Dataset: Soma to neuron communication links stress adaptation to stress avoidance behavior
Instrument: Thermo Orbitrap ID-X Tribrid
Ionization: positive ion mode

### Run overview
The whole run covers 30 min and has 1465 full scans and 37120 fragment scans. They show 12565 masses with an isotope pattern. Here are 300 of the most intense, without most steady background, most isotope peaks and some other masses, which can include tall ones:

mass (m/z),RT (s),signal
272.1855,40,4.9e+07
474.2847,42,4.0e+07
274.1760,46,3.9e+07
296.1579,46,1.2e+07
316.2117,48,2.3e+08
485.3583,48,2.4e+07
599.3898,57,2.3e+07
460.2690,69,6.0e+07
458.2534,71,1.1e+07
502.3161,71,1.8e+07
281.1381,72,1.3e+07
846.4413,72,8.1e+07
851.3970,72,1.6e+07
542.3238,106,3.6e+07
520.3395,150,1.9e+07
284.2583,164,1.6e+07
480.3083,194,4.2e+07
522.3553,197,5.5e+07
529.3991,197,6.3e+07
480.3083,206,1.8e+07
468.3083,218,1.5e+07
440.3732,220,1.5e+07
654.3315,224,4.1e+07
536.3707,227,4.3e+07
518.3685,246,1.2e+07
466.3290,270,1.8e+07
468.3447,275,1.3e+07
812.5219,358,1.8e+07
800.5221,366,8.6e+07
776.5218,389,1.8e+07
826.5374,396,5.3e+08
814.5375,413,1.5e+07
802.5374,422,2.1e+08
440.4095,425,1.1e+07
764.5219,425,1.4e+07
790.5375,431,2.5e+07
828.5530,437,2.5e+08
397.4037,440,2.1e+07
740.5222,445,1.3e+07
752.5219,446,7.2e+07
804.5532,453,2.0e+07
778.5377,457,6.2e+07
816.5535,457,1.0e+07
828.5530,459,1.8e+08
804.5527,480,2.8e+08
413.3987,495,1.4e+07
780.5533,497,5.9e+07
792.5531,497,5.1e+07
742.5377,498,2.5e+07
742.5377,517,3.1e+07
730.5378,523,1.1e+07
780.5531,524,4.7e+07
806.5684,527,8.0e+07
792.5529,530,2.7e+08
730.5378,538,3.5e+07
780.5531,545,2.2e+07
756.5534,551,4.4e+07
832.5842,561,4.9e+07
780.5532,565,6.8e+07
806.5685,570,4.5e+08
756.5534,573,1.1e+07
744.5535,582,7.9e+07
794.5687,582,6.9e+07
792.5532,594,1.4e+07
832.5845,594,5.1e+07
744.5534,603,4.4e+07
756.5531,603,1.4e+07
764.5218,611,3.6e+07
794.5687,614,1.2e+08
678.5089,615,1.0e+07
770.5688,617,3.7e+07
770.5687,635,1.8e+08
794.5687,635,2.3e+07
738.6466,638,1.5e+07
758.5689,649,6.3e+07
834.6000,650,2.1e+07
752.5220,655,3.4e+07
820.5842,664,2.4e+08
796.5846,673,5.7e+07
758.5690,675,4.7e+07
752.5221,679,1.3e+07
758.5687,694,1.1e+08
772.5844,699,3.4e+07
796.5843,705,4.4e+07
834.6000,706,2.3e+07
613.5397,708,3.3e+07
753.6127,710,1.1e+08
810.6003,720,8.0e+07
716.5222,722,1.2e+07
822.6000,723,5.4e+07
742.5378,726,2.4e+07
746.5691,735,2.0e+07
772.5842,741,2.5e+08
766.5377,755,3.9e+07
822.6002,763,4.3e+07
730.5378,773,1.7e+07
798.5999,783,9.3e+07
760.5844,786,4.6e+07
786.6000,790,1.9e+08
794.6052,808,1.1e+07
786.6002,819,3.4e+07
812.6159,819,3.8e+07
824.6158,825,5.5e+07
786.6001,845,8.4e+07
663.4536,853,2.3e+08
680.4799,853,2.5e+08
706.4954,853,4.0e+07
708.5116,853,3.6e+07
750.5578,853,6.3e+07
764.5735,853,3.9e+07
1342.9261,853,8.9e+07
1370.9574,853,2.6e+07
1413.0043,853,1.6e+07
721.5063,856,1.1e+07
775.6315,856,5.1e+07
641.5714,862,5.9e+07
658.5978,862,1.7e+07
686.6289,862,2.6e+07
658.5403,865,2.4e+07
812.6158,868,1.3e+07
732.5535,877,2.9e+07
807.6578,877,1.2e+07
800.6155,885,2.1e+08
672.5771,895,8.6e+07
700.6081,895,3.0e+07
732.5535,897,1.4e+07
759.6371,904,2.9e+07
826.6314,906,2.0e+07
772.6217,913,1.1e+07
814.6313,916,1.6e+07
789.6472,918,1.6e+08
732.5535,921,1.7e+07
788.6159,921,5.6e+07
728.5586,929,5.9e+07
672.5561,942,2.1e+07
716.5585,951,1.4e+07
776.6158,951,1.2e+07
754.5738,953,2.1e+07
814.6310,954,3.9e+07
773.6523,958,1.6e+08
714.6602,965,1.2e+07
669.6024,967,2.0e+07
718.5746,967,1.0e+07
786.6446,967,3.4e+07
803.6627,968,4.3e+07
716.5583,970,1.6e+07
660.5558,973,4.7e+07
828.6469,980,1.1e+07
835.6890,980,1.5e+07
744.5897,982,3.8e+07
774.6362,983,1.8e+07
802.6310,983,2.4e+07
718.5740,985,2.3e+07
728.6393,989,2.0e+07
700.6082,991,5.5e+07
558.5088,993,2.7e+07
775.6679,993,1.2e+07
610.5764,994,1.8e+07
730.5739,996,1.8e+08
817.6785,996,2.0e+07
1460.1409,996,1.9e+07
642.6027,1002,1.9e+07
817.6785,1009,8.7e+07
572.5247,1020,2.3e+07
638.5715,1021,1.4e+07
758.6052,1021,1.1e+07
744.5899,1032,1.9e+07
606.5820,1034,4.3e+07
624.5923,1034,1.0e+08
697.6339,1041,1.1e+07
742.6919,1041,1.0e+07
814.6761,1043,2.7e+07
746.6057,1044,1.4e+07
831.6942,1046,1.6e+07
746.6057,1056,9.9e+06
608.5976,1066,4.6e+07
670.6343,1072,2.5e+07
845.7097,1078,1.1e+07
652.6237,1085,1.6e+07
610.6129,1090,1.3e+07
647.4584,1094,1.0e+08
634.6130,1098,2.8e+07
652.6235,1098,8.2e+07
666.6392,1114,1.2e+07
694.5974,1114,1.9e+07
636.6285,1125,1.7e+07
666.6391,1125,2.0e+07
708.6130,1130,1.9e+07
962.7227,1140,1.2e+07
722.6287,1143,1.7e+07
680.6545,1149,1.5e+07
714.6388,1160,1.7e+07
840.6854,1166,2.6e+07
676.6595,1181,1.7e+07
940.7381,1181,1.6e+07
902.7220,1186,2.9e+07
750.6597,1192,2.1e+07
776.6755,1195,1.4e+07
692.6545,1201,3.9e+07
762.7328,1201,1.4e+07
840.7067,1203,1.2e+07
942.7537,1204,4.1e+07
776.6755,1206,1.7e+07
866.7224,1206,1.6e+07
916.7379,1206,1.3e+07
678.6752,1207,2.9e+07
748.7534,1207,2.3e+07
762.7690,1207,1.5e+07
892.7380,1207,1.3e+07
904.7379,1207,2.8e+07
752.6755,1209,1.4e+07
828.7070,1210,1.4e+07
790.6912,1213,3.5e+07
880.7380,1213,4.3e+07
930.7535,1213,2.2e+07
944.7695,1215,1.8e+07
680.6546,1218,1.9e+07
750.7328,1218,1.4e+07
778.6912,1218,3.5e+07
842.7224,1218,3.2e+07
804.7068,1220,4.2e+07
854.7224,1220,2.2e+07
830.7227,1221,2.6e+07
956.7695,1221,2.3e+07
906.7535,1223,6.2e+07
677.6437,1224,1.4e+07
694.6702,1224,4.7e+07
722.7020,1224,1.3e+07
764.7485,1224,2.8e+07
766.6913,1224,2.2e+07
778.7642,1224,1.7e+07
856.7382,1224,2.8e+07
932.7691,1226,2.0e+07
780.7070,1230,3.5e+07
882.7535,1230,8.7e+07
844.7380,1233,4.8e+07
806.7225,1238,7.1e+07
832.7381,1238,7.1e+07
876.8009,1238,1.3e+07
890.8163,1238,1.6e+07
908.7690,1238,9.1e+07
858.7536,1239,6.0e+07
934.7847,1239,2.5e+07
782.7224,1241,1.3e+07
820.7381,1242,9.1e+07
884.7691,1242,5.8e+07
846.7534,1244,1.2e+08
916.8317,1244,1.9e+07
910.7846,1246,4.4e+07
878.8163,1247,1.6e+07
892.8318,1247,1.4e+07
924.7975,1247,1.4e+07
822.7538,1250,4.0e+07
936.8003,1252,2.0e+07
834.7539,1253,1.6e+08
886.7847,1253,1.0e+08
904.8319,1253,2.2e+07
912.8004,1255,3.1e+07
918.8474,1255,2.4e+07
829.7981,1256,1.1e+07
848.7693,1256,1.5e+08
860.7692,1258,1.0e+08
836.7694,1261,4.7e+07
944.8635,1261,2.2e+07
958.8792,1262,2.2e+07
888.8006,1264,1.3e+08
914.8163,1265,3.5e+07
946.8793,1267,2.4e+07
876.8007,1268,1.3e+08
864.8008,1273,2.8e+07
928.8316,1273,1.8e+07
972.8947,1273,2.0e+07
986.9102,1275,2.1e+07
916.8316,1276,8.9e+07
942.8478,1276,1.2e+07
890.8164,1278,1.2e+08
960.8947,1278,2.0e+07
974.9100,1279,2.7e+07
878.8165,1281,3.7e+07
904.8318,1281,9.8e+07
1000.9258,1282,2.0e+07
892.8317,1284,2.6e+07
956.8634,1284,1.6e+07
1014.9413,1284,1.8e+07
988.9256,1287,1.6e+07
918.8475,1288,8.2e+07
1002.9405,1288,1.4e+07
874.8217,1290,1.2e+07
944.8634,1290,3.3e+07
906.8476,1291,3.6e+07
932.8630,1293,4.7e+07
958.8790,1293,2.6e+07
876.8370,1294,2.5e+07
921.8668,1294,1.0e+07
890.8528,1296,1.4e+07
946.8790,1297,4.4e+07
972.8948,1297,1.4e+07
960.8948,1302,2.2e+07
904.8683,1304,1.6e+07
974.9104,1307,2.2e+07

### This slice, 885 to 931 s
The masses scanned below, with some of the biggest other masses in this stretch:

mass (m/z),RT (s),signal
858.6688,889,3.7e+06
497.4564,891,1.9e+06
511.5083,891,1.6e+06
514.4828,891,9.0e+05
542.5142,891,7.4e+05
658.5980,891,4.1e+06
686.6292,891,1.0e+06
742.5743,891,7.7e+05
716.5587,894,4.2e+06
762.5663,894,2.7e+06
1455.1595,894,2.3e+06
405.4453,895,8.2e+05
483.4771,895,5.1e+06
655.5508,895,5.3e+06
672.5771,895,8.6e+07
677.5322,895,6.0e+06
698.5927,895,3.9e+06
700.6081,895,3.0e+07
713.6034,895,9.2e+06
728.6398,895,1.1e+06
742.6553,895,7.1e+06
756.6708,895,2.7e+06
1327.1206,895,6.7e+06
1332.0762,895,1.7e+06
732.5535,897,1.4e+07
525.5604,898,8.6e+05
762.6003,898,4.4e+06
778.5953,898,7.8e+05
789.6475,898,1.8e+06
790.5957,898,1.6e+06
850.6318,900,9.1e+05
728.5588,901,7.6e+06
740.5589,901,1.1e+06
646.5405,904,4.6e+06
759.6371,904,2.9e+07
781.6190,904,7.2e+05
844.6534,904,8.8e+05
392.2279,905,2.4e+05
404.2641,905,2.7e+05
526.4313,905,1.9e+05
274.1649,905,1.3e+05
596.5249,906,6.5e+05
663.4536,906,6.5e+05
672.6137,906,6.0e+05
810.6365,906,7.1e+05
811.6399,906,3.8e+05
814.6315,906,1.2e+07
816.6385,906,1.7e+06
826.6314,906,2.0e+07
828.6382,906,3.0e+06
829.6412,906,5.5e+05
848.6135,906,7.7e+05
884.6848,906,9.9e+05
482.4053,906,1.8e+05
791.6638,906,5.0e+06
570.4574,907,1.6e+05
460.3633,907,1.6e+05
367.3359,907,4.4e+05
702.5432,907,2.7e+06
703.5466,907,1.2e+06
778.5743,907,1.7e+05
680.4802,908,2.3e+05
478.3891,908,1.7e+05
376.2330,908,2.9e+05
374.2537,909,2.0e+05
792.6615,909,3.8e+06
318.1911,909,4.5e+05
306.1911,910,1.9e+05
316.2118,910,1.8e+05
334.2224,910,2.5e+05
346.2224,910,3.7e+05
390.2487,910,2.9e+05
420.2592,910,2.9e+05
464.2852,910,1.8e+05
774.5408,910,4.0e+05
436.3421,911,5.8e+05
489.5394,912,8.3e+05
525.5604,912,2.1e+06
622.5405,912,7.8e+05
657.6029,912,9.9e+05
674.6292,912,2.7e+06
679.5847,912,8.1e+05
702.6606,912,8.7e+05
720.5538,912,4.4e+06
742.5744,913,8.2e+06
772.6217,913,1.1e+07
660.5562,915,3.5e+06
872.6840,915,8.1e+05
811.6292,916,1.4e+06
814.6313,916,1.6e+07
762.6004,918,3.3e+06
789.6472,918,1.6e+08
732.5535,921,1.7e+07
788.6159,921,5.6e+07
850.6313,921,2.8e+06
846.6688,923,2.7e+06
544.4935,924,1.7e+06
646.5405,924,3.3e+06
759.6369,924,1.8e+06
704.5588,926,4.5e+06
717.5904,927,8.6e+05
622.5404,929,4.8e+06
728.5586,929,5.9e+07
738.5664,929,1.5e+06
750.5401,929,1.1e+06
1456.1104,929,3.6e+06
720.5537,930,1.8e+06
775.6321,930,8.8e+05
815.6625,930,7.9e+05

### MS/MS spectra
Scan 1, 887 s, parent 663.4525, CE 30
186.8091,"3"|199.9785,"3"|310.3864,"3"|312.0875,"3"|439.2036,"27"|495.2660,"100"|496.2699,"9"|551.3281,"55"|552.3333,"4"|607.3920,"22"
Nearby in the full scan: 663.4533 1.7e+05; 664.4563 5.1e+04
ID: Likely Tris(2,4-di-tert-butylphenyl)phosphate, CC(C)(C)c1ccc(OP(=O)(Oc2ccc(C(C)(C)C)cc2C(C)(C)C)Oc2ccc(C(C)(C)C)cc2C(C)(C)C)c(C(C)(C)C)c1 (C42H63O4P, [M+H]+).
Candidates for C42H63O4P [M+H]+, with the chance of each: Tris(2,4-di-tert-butylphenyl)phosphate, CC(C)(C)c1ccc(OP(=O)(Oc2ccc(C(C)(C)C)cc2C(C)(C)C)Oc2ccc(C(C)(C)C)cc2C(C)(C)C)c(C(C)(C)C)c1, p=0.82; none of these, p=0.18
Assigned peaks: 551.3281 C34H48O4P+; 495.2660 C30H40O4P+; 439.2036 C26H32O4P+

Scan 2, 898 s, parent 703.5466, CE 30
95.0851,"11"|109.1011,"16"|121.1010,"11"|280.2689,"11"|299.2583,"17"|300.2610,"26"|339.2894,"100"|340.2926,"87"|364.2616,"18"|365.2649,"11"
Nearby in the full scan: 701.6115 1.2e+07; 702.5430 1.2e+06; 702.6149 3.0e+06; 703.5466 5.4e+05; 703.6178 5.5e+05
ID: The ion is C39H77NO7P+. What was isolated is the M+1 isotope of that ion. The spectrum may be mixed.

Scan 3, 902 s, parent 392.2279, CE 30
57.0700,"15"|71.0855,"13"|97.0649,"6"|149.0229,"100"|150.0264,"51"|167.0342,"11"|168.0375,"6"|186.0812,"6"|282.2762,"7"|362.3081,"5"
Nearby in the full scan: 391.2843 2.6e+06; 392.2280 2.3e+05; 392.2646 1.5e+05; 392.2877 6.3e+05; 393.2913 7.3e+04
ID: Best ion formula, uncertain: C18H34NO8+. The call may need more than this one scan. The spectrum may be mixed.
Assigned peaks: 167.0342 C8H7O4+; 149.0229 C8H5O3+; 97.0649 C6H9O+; 71.0855 C5H11+; 57.0700 C4H9+

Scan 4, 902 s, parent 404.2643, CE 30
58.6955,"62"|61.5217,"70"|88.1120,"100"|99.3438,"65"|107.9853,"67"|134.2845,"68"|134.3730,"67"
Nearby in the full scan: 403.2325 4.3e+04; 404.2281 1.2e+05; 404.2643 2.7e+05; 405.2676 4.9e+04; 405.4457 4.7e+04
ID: Best ion formula, uncertain: C20H38NO7+. This scan alone may not settle the call. Much of the strong signal is not assigned to this ion.

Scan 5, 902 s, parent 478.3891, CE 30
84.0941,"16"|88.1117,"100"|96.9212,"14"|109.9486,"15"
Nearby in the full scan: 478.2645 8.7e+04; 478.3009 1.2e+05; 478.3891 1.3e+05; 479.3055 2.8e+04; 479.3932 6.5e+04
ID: Best ion formula, uncertain: C29H52NO4+. Class: Steroids and steroid derivatives. The spectrum may be mixed.
Assigned peaks: 88.1117 C5H14N+

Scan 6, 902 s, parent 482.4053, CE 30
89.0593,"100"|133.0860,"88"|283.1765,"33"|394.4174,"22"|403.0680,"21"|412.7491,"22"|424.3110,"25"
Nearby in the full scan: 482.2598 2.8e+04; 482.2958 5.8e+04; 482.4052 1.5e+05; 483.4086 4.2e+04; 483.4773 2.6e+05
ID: Ion C25H56NO7+, likely [M+NH4]+ of C25H52O7; structure open. This scan alone may not settle the call.
Candidates for C25H52O7 [M+NH4]+, with the chance of each: CCCCCCCCCCCCCOCCOCCOCCOCCOCCOCCO, p=0.25; CCCCCCCCCCCC(C)OCCOCCOCCOCCOCCOCCO (in silico), p=0.05; none of these, p=0.70

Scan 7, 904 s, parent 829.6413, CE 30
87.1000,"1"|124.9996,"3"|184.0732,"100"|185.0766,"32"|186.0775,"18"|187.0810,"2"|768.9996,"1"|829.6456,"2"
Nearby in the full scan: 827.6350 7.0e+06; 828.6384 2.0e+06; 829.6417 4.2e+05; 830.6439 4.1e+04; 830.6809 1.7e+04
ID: Best ion formula, uncertain: C46H90N2O8P+. Another ion of the same compound would help confirm this.
Assigned peaks: 829.6456 C46H90N2O8P+ (precursor); 184.0732 C5H15NO4P+

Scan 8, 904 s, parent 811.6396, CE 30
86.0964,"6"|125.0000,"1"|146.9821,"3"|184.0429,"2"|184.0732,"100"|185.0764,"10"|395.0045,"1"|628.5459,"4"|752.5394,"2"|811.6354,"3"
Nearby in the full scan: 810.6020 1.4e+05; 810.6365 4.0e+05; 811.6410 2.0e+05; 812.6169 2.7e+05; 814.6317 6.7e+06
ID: The ion is C47H89NO7P+. Class: Glycerophospholipids. What was isolated is the M+1 isotope of that ion.

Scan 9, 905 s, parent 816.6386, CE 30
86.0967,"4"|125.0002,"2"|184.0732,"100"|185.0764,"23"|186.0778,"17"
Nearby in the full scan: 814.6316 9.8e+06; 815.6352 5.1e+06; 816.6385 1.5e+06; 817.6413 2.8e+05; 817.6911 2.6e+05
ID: Tentatively the lipid PC 38:2 (C46H88NO8P, [M+H]+). What was isolated is the M+2 isotope of that ion.

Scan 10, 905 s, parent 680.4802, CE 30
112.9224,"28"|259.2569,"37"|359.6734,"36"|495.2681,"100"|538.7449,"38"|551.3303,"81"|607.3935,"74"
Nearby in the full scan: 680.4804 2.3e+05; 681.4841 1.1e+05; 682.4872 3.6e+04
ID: Best ion formula, uncertain: C42H67NO4P+. This scan alone may not settle the call.

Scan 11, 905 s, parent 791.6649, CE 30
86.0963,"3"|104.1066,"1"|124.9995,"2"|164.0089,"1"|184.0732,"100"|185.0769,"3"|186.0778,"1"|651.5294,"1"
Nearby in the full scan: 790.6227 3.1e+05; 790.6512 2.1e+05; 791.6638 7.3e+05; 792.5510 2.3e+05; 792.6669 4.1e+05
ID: Best ion formula, uncertain: C44H92N2O7P+.
Assigned peaks: 184.0732 C5H15NO4P+

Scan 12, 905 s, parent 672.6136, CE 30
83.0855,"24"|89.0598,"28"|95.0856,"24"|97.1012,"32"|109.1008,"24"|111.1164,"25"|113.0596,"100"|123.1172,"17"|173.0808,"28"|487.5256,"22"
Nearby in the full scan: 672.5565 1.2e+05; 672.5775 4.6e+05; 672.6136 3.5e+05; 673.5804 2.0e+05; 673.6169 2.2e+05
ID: Fragments with one fitting formula: 173.0808 C8H13O4+, 113.0596 C6H9O2+, 111.1164 C8H15+, 109.1008 C8H13+, 97.1012 C7H13+, 95.0856 C7H11+, 89.0598 C4H9O2+, 83.0855 C6H11+. Possible markers: 89.0598 (polyethylene glycol unit). The spectrum may be mixed.

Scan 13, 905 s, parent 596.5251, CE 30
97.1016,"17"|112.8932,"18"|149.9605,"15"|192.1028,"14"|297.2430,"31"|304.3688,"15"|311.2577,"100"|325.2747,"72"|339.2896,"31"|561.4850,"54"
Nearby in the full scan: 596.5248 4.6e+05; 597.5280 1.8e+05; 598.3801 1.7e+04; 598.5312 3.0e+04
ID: diacylglycerol; DG 33:2; C36H66O5; [M+NH4]+.
Assigned peaks: 561.4850 C36H65O4+ (H2O + NH3 lost); 325.2747 C23H35N+•; 311.2577 C19H35O3+; 97.1016 C7H13+

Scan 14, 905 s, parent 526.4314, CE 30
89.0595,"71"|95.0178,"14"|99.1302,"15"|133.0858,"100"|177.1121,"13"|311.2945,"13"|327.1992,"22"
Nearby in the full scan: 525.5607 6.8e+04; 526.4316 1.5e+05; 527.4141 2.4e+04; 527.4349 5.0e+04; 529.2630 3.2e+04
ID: Ion C27H60NO8+, likely [M+NH4]+ of C27H56O8; structure open.
Candidates for C27H56O8 [M+NH4]+, with the chance of each: CCCCCCCCCCCCCOCCOCCOCCOCCOCCOCCOCCO, p=0.19; CCCCCCCCCCCC(C)OCCOCCOCCOCCOCCOCCOCCO (in silico), p=0.10; none of these, p=0.71

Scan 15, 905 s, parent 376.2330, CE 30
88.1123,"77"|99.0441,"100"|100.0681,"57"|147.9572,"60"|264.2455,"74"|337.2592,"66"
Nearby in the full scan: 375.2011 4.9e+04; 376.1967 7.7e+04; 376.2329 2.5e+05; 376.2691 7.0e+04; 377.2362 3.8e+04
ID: Best ion formula, uncertain: C18H34NO7+. Another ion of the same compound would help confirm this. Much of the strong signal is not assigned to this ion.

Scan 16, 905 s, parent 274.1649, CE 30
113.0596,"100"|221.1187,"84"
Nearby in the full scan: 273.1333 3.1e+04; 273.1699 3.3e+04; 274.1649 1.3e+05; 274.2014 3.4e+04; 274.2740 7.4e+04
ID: The ion is C13H24NO5+. This scan alone may not settle the call. The spectrum may be mixed.
Assigned peaks: 113.0596 C6H9O2+

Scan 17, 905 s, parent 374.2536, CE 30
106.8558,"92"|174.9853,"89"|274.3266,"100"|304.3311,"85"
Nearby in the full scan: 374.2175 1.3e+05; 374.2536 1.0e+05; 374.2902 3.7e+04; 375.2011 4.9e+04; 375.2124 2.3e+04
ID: Best ion formula, uncertain: C19H36NO6+. This scan alone may not settle the call. Much of the strong signal is not assigned to this ion. The spectrum may be mixed.

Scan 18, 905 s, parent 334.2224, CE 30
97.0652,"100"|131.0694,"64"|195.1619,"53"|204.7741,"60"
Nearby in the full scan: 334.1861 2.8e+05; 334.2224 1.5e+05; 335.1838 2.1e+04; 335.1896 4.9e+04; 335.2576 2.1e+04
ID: Best ion formula, uncertain: C16H32NO6+. This scan alone may not settle the call. The spectrum may be mixed.
Assigned peaks: 131.0694 C6H11O3+; 97.0652 C6H9O+

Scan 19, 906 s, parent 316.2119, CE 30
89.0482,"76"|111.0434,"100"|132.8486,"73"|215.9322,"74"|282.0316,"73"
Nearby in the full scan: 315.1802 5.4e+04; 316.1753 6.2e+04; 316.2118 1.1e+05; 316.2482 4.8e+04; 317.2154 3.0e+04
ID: Best ion formula, uncertain: C16H30NO5+. Much of the strong signal is not assigned to this ion. The spectrum may be mixed.

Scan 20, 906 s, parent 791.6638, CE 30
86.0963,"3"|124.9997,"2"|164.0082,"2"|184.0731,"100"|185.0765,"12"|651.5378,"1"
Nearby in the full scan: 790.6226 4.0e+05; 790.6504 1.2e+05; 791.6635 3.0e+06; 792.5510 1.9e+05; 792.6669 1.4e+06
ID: Best ion formula, uncertain: C44H92N2O7P+.
Assigned peaks: 184.0731 C5H15NO4P+

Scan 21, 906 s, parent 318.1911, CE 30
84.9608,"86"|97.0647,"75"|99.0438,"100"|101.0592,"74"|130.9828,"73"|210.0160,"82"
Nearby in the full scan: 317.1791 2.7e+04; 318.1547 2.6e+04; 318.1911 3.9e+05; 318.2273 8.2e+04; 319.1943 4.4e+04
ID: Best ion formula, uncertain: C15H28NO6+. This scan alone may not settle the call.
Assigned peaks: 101.0592 C5H9O2+; 99.0438 C5H7O2+; 97.0647 C6H9O+

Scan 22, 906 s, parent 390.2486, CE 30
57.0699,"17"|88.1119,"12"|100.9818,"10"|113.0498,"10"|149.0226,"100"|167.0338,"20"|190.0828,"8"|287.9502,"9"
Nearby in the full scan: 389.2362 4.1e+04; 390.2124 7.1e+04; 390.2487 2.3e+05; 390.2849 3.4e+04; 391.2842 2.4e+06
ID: Fragments with one fitting formula: 149.0226 C8H5O3+, 88.1119 C5H14N+, 57.0699 C4H9+. Possible markers: 149.0226 (phthalate).

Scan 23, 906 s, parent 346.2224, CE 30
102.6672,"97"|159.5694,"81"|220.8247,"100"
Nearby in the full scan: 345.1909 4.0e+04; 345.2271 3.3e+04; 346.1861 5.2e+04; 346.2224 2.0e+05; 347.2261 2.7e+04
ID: Best ion formula, uncertain: C17H32NO6+. This scan alone may not settle the call. Much of the strong signal is not assigned to this ion.

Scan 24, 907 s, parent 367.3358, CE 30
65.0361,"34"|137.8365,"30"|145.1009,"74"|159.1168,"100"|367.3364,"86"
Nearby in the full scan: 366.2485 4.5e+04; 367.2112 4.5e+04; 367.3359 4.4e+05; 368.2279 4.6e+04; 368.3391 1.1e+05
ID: Best ion formula, uncertain: C27H43+.
Candidates for C27H42 [M+H]+, with the chance of each: Cc1c2c(cc3c1CCC1(C)C3CCC1C(C)CCCC(C)C)CCCC2, p=0.24; none of these, p=0.76
Assigned peaks: 367.3364 C27H43+ (precursor); 159.1168 C12H15+; 145.1009 C11H13+

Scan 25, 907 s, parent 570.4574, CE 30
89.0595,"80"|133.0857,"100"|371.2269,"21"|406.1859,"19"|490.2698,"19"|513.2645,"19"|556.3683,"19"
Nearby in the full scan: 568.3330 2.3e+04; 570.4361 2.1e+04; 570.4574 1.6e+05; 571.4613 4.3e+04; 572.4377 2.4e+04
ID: Ion C29H64NO9+, likely [M+NH4]+ of C29H60O9; structure open.
Candidates for C29H60O9 [M+NH4]+, with the chance of each: CCCCCCCCCCCC(C)OCCOCCOCCOCCOCCOCCOCCOCCO, p=0.26; CCCCCCCCCCCCCOCCOCCOCCOCCOCCOCCOCCOCCO, p=0.14; CCCCCCCCCCC(CC)OCCOCCOCCOCCOCCOCCOCCOCCO (in silico), p=0.04; CCCCCCC(CCCCCC)OCCOCCOCCOCCOCCOCCOCCOCCO (in silico), p=0.03; none of these, p=0.53
Assigned peaks: 371.2269 C16H35O9+; 133.0857 C6H13O3+; 89.0595 C4H9O2+

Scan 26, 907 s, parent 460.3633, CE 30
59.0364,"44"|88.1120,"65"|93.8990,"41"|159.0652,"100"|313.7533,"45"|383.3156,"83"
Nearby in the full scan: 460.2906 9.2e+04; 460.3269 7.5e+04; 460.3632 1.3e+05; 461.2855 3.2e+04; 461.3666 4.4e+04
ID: The ion is C25H50NO6+.
Assigned peaks: 383.3156 C23H43O4+ (C2H7NO2 lost); 159.0652 C7H11O4+

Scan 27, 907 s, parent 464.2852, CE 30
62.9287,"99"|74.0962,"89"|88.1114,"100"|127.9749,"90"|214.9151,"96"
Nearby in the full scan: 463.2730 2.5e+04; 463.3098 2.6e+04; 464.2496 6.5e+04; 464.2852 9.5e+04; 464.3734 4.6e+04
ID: Best ion formula, uncertain: C22H42NO9+. Another ion of the same compound would help confirm this. The spectrum may be mixed.

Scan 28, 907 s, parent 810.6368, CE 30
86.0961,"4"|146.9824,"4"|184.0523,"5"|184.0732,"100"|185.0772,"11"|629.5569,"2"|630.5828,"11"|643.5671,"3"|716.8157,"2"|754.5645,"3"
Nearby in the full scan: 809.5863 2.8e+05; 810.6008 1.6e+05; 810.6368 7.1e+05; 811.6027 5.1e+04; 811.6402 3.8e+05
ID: The ion is C47H89NO7P+. Class: Glycerophospholipids.
Assigned peaks: 184.0732 C5H15NO4P+

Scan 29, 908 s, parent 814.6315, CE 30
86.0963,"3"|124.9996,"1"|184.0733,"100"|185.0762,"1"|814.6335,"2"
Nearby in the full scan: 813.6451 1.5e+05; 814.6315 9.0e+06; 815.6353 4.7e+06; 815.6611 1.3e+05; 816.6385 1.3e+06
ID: Ion C46H89NO8P+, likely [M+H]+ of C46H88NO8P; structure open.
Assigned peaks: 814.6335 C46H89NO8P+ (precursor); 184.0733 C5H15NO4P+

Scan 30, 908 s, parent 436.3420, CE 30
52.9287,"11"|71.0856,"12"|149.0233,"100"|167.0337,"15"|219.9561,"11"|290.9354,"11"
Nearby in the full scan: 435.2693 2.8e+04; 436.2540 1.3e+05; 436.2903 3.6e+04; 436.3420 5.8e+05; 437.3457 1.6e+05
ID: Ion C26H46NO4+, likely [M+NH4]+ of C26H42O4; structure open.
Candidates for C26H42O4 [M+NH4]+, with the chance of each: Dinonyl phthalate, CCCCCCCCCOC(=O)c1ccccc1C(=O)OCCCCCCCCC, p=0.11; Octyl decyl phthalate, CCCCCCCCCCOC(=O)c1ccccc1C(=O)OCCCCCCCC, p=0.05; 1-O-heptyl 2-O-undecyl benzene-1,2-dicarboxylate, CCCCCCCCCCCOC(=O)c1ccccc1C(=O)OCCCCCCC, p=0.04; bis(2-ethylheptyl) benzene-1,2-dicarboxylate, CCCCCC(CC)COC(=O)c1ccccc1C(=O)OCC(CC)CCCCC, p=0.03; none of these, p=0.77
Assigned peaks: 167.0337 C8H7O4+; 149.0233 C8H5O3+; 71.0856 C5H11+

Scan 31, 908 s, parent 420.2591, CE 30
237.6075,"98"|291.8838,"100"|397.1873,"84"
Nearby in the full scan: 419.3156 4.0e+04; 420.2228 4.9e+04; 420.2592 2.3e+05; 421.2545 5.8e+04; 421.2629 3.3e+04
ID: Best ion formula, uncertain: C20H38NO8+. This scan alone may not settle the call. Much of the strong signal is not assigned to this ion.

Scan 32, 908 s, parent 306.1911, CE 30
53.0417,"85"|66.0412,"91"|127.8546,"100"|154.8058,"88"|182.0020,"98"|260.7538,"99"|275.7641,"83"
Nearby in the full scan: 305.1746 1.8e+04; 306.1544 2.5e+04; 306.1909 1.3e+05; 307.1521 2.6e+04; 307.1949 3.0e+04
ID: Best ion formula, uncertain: C14H28NO6+. This scan alone may not settle the call. Much of the strong signal is not assigned to this ion.

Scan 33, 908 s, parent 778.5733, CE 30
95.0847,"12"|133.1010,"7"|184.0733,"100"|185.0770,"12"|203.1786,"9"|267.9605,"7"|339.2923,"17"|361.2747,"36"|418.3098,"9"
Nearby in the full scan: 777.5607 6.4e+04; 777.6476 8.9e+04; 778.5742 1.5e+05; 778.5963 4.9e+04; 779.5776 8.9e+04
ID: Best ion formula, uncertain: C45H81NO7P+.
Assigned peaks: 418.3098 C29H40NO+; 361.2747 C26H35N+•; 339.2923 C24H37N+•; 203.1786 C15H23+; 184.0733 C5H15NO4P+; 133.1010 C10H13+; 95.0847 C7H11+

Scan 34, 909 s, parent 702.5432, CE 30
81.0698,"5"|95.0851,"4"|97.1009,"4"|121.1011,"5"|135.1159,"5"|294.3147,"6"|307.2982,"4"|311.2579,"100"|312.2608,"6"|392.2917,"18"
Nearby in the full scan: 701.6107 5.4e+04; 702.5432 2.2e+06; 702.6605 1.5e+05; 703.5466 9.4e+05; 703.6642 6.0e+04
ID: The ion is C39H77NO7P+. Class: Glycerophospholipids.
Assigned peaks: 392.2917 C20H43NO4P+; 311.2579 C19H35O3+; 307.2982 C21H39O+; 294.3147 C20H40N+; 135.1159 C10H15+; 121.1011 C9H13+; 97.1009 C7H13+; 95.0851 C7H11+; 81.0698 C6H9+

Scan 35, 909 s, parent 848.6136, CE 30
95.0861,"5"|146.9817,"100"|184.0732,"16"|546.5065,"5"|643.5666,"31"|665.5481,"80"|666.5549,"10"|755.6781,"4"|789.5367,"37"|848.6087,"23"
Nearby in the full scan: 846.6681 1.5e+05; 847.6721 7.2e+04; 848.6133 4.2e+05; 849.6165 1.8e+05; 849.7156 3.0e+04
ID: Best ion formula, uncertain: C47H88NNaO8P+.
Assigned peaks: 848.6087 C47H88NNaO8P+ (precursor); 789.5367 C44H79NaO8P+ (C3H9N lost); 666.5549 C38H78NNaO4P+; 546.5065 C32H68NO5+; 146.9817 C2H5NaO4P+; 95.0861 C7H11+

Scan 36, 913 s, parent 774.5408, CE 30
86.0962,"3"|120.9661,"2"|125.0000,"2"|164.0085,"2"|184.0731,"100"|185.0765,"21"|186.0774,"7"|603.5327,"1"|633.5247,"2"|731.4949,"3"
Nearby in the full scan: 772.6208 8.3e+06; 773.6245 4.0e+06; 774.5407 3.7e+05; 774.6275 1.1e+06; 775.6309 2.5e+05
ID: The ion is C43H78NNaO7P+. Another ion of the same compound would help confirm this.

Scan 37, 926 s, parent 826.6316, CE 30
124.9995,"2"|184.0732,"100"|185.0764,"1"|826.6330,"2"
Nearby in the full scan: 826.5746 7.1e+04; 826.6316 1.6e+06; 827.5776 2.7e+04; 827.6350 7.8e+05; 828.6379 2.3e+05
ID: Ion C47H89NO8P+, likely [M+H]+ of C47H88NO8P; structure open.
Assigned peaks: 826.6330 C47H89NO8P+ (precursor); 184.0732 C5H15NO4P+

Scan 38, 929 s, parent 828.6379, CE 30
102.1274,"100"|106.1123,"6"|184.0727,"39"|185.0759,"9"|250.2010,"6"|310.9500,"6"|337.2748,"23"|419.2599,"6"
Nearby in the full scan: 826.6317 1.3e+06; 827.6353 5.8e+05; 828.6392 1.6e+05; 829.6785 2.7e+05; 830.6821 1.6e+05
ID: Best ion formula, uncertain: C47H89NO8P+.

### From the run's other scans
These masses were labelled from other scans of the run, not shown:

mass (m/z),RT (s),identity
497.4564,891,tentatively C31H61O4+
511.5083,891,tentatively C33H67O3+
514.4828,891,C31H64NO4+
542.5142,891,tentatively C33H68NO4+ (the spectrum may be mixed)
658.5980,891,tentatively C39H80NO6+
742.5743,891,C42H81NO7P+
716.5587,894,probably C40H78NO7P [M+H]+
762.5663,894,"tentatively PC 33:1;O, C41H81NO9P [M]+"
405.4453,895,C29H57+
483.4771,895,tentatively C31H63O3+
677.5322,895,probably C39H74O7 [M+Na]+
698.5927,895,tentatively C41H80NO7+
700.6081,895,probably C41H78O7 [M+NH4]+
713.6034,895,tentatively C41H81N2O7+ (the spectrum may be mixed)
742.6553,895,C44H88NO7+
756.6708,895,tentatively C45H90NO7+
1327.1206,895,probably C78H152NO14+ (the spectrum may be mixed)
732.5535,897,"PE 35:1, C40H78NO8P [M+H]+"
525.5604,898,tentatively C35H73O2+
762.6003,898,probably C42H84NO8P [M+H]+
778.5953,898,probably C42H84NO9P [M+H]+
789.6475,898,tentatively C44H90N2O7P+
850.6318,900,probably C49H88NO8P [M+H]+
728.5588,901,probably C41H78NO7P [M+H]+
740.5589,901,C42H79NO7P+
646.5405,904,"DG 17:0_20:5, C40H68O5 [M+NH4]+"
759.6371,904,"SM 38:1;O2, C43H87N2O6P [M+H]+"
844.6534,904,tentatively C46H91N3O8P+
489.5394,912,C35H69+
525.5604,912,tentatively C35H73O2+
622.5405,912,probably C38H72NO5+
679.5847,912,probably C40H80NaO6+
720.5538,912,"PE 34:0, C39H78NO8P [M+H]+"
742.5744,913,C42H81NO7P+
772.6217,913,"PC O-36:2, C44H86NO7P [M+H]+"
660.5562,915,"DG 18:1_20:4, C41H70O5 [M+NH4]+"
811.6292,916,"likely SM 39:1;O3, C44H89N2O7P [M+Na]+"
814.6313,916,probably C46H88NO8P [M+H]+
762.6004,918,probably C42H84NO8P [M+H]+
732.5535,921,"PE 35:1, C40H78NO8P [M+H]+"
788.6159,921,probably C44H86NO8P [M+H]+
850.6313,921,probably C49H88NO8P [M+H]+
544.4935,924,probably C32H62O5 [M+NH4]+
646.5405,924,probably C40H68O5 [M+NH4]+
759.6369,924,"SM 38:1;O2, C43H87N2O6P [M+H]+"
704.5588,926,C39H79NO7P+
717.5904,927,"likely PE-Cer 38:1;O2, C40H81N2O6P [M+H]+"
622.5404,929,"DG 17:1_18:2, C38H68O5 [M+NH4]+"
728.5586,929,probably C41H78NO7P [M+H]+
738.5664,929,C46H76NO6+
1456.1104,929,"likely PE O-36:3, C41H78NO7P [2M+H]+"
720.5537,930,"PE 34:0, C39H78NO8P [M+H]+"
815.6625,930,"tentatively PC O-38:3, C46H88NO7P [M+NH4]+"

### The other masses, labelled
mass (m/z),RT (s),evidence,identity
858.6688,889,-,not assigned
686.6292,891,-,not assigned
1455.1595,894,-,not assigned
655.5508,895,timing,probably [M+H]+ of the molecule that gives 677.5322 (C39H74O7)
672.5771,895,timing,probably [M+NH4]+ of the molecule that gives 677.5322 (C39H74O7)
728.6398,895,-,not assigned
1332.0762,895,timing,probably [2M+Na]+ of the molecule that gives 677.5322 (C39H74O7)
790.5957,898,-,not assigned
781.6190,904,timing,probably [M+Na]+ of the molecule that gives 759.6371 (SM 38:1;O2)
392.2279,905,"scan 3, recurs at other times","tentatively C18H34NO8+ (the spectrum may be mixed) (perhaps background, or a peak's tail)"
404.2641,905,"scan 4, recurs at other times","tentatively C20H38NO7+ (the spectrum may be mixed) (perhaps background, or a peak's tail)"
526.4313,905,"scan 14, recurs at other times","probably C27H56O8 [M+NH4]+ (perhaps background, or a peak's tail)"
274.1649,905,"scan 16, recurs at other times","probably C13H24NO5+ (the spectrum may be mixed) (perhaps background, or a peak's tail)"
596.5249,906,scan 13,"DG 33:2, C36H66O5 [M+NH4]+"
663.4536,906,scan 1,"likely Tris(2,4-di-tert-butylphenyl)phosphate, C42H63O4P [M+H]+, usually a lab contaminant"
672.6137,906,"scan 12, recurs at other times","not assigned (perhaps background, or a peak's tail)"
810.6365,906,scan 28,C47H89NO7P+
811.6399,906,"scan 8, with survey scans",probably an isotope peak of 810.6365
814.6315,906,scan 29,probably C46H88NO8P [M+H]+
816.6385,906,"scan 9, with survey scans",probably an isotope peak of 814.6315
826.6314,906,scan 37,probably C47H88NO8P [M+H]+
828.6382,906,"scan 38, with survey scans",probably an isotope peak of 826.6314
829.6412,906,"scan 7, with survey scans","probably an isotope peak of 826.6314, and not the ion that its scan alone suggests"
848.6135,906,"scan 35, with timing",probably [M+Na]+ of the molecule that gives 826.6314 (C47H88NO8P)
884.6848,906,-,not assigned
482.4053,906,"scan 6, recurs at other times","probably C25H52O7 [M+NH4]+ (perhaps background, or a peak's tail)"
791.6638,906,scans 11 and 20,tentatively C44H92N2O7P+
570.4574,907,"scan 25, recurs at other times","probably C29H60O9 [M+NH4]+ (perhaps background, or a peak's tail)"
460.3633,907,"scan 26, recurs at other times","C25H50NO6+ (perhaps background, or a peak's tail)"
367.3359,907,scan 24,tentatively C27H43+
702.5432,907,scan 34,C39H77NO7P+
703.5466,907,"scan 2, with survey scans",probably an isotope peak of 702.5432
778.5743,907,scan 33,tentatively C45H81NO7P+
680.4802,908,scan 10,tentatively C42H67NO4P+
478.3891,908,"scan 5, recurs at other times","tentatively C29H52NO4+ (the spectrum may be mixed) (perhaps background, or a peak's tail)"
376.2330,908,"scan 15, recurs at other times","tentatively C18H34NO7+ (the spectrum may be mixed) (perhaps background, or a peak's tail)"
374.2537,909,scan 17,tentatively C19H36NO6+ (the spectrum may be mixed)
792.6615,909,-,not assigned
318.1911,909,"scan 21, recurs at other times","tentatively C15H28NO6+ (perhaps background, or a peak's tail)"
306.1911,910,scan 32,tentatively C14H28NO6+ (the spectrum may be mixed)
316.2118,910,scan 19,tentatively C16H30NO5+ (the spectrum may be mixed)
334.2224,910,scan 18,tentatively C16H32NO6+ (the spectrum may be mixed)
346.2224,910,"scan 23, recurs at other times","tentatively C17H32NO6+ (the spectrum may be mixed) (perhaps background, or a peak's tail)"
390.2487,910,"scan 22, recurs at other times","not assigned (perhaps background, or a peak's tail)"
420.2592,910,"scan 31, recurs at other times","tentatively C20H38NO8+ (the spectrum may be mixed) (perhaps background, or a peak's tail)"
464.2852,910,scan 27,tentatively C22H42NO9+ (the spectrum may be mixed)
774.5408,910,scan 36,probably C43H78NNaO7P+
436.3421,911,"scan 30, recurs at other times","probably C26H42O4 [M+NH4]+ (perhaps background, or a peak's tail)"
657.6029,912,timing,probably [M+H]+ of the molecule that gives 679.5847 (C40H80O6)
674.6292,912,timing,probably [M+NH4]+ of the molecule that gives 679.5847 (C40H80O6)
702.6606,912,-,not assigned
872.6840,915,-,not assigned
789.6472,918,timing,probably [M+H]+ of the molecule that gives 811.6292 (likely SM 39:1;O3)
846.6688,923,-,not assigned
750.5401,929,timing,probably [M+Na]+ of the molecule that gives 728.5586 (C41H78NO7P)
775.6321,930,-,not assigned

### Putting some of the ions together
- At 895 s, 4 masses probably come from one molecule, C39H74O7: 677.5322 [M+Na]+, 655.5508 [M+H]+, 672.5771 [M+NH4]+ and 1332.0762 [2M+Na]+.
- At 904 s, 2 masses probably come from one molecule, SM 38:1;O2 (C43H87N2O6P): 759.6371 [M+H]+ and 781.6190 [M+Na]+.
- At 906 s, 2 masses probably come from one molecule, C47H88NO8P: 826.6314 [M+H]+ and 848.6135 [M+Na]+.
- At 912 s, 3 masses probably come from one molecule, C40H80O6: 679.5847 [M+Na]+, 657.6029 [M+H]+ and 674.6292 [M+NH4]+.
- At 916 s, 2 masses probably come from one molecule, likely SM 39:1;O3 (C44H89N2O7P): 811.6292 [M+Na]+ and 789.6472 [M+H]+.
- At 929 s, 2 masses probably come from one molecule, C41H78NO7P: 728.5586 [M+H]+ and 750.5401 [M+Na]+.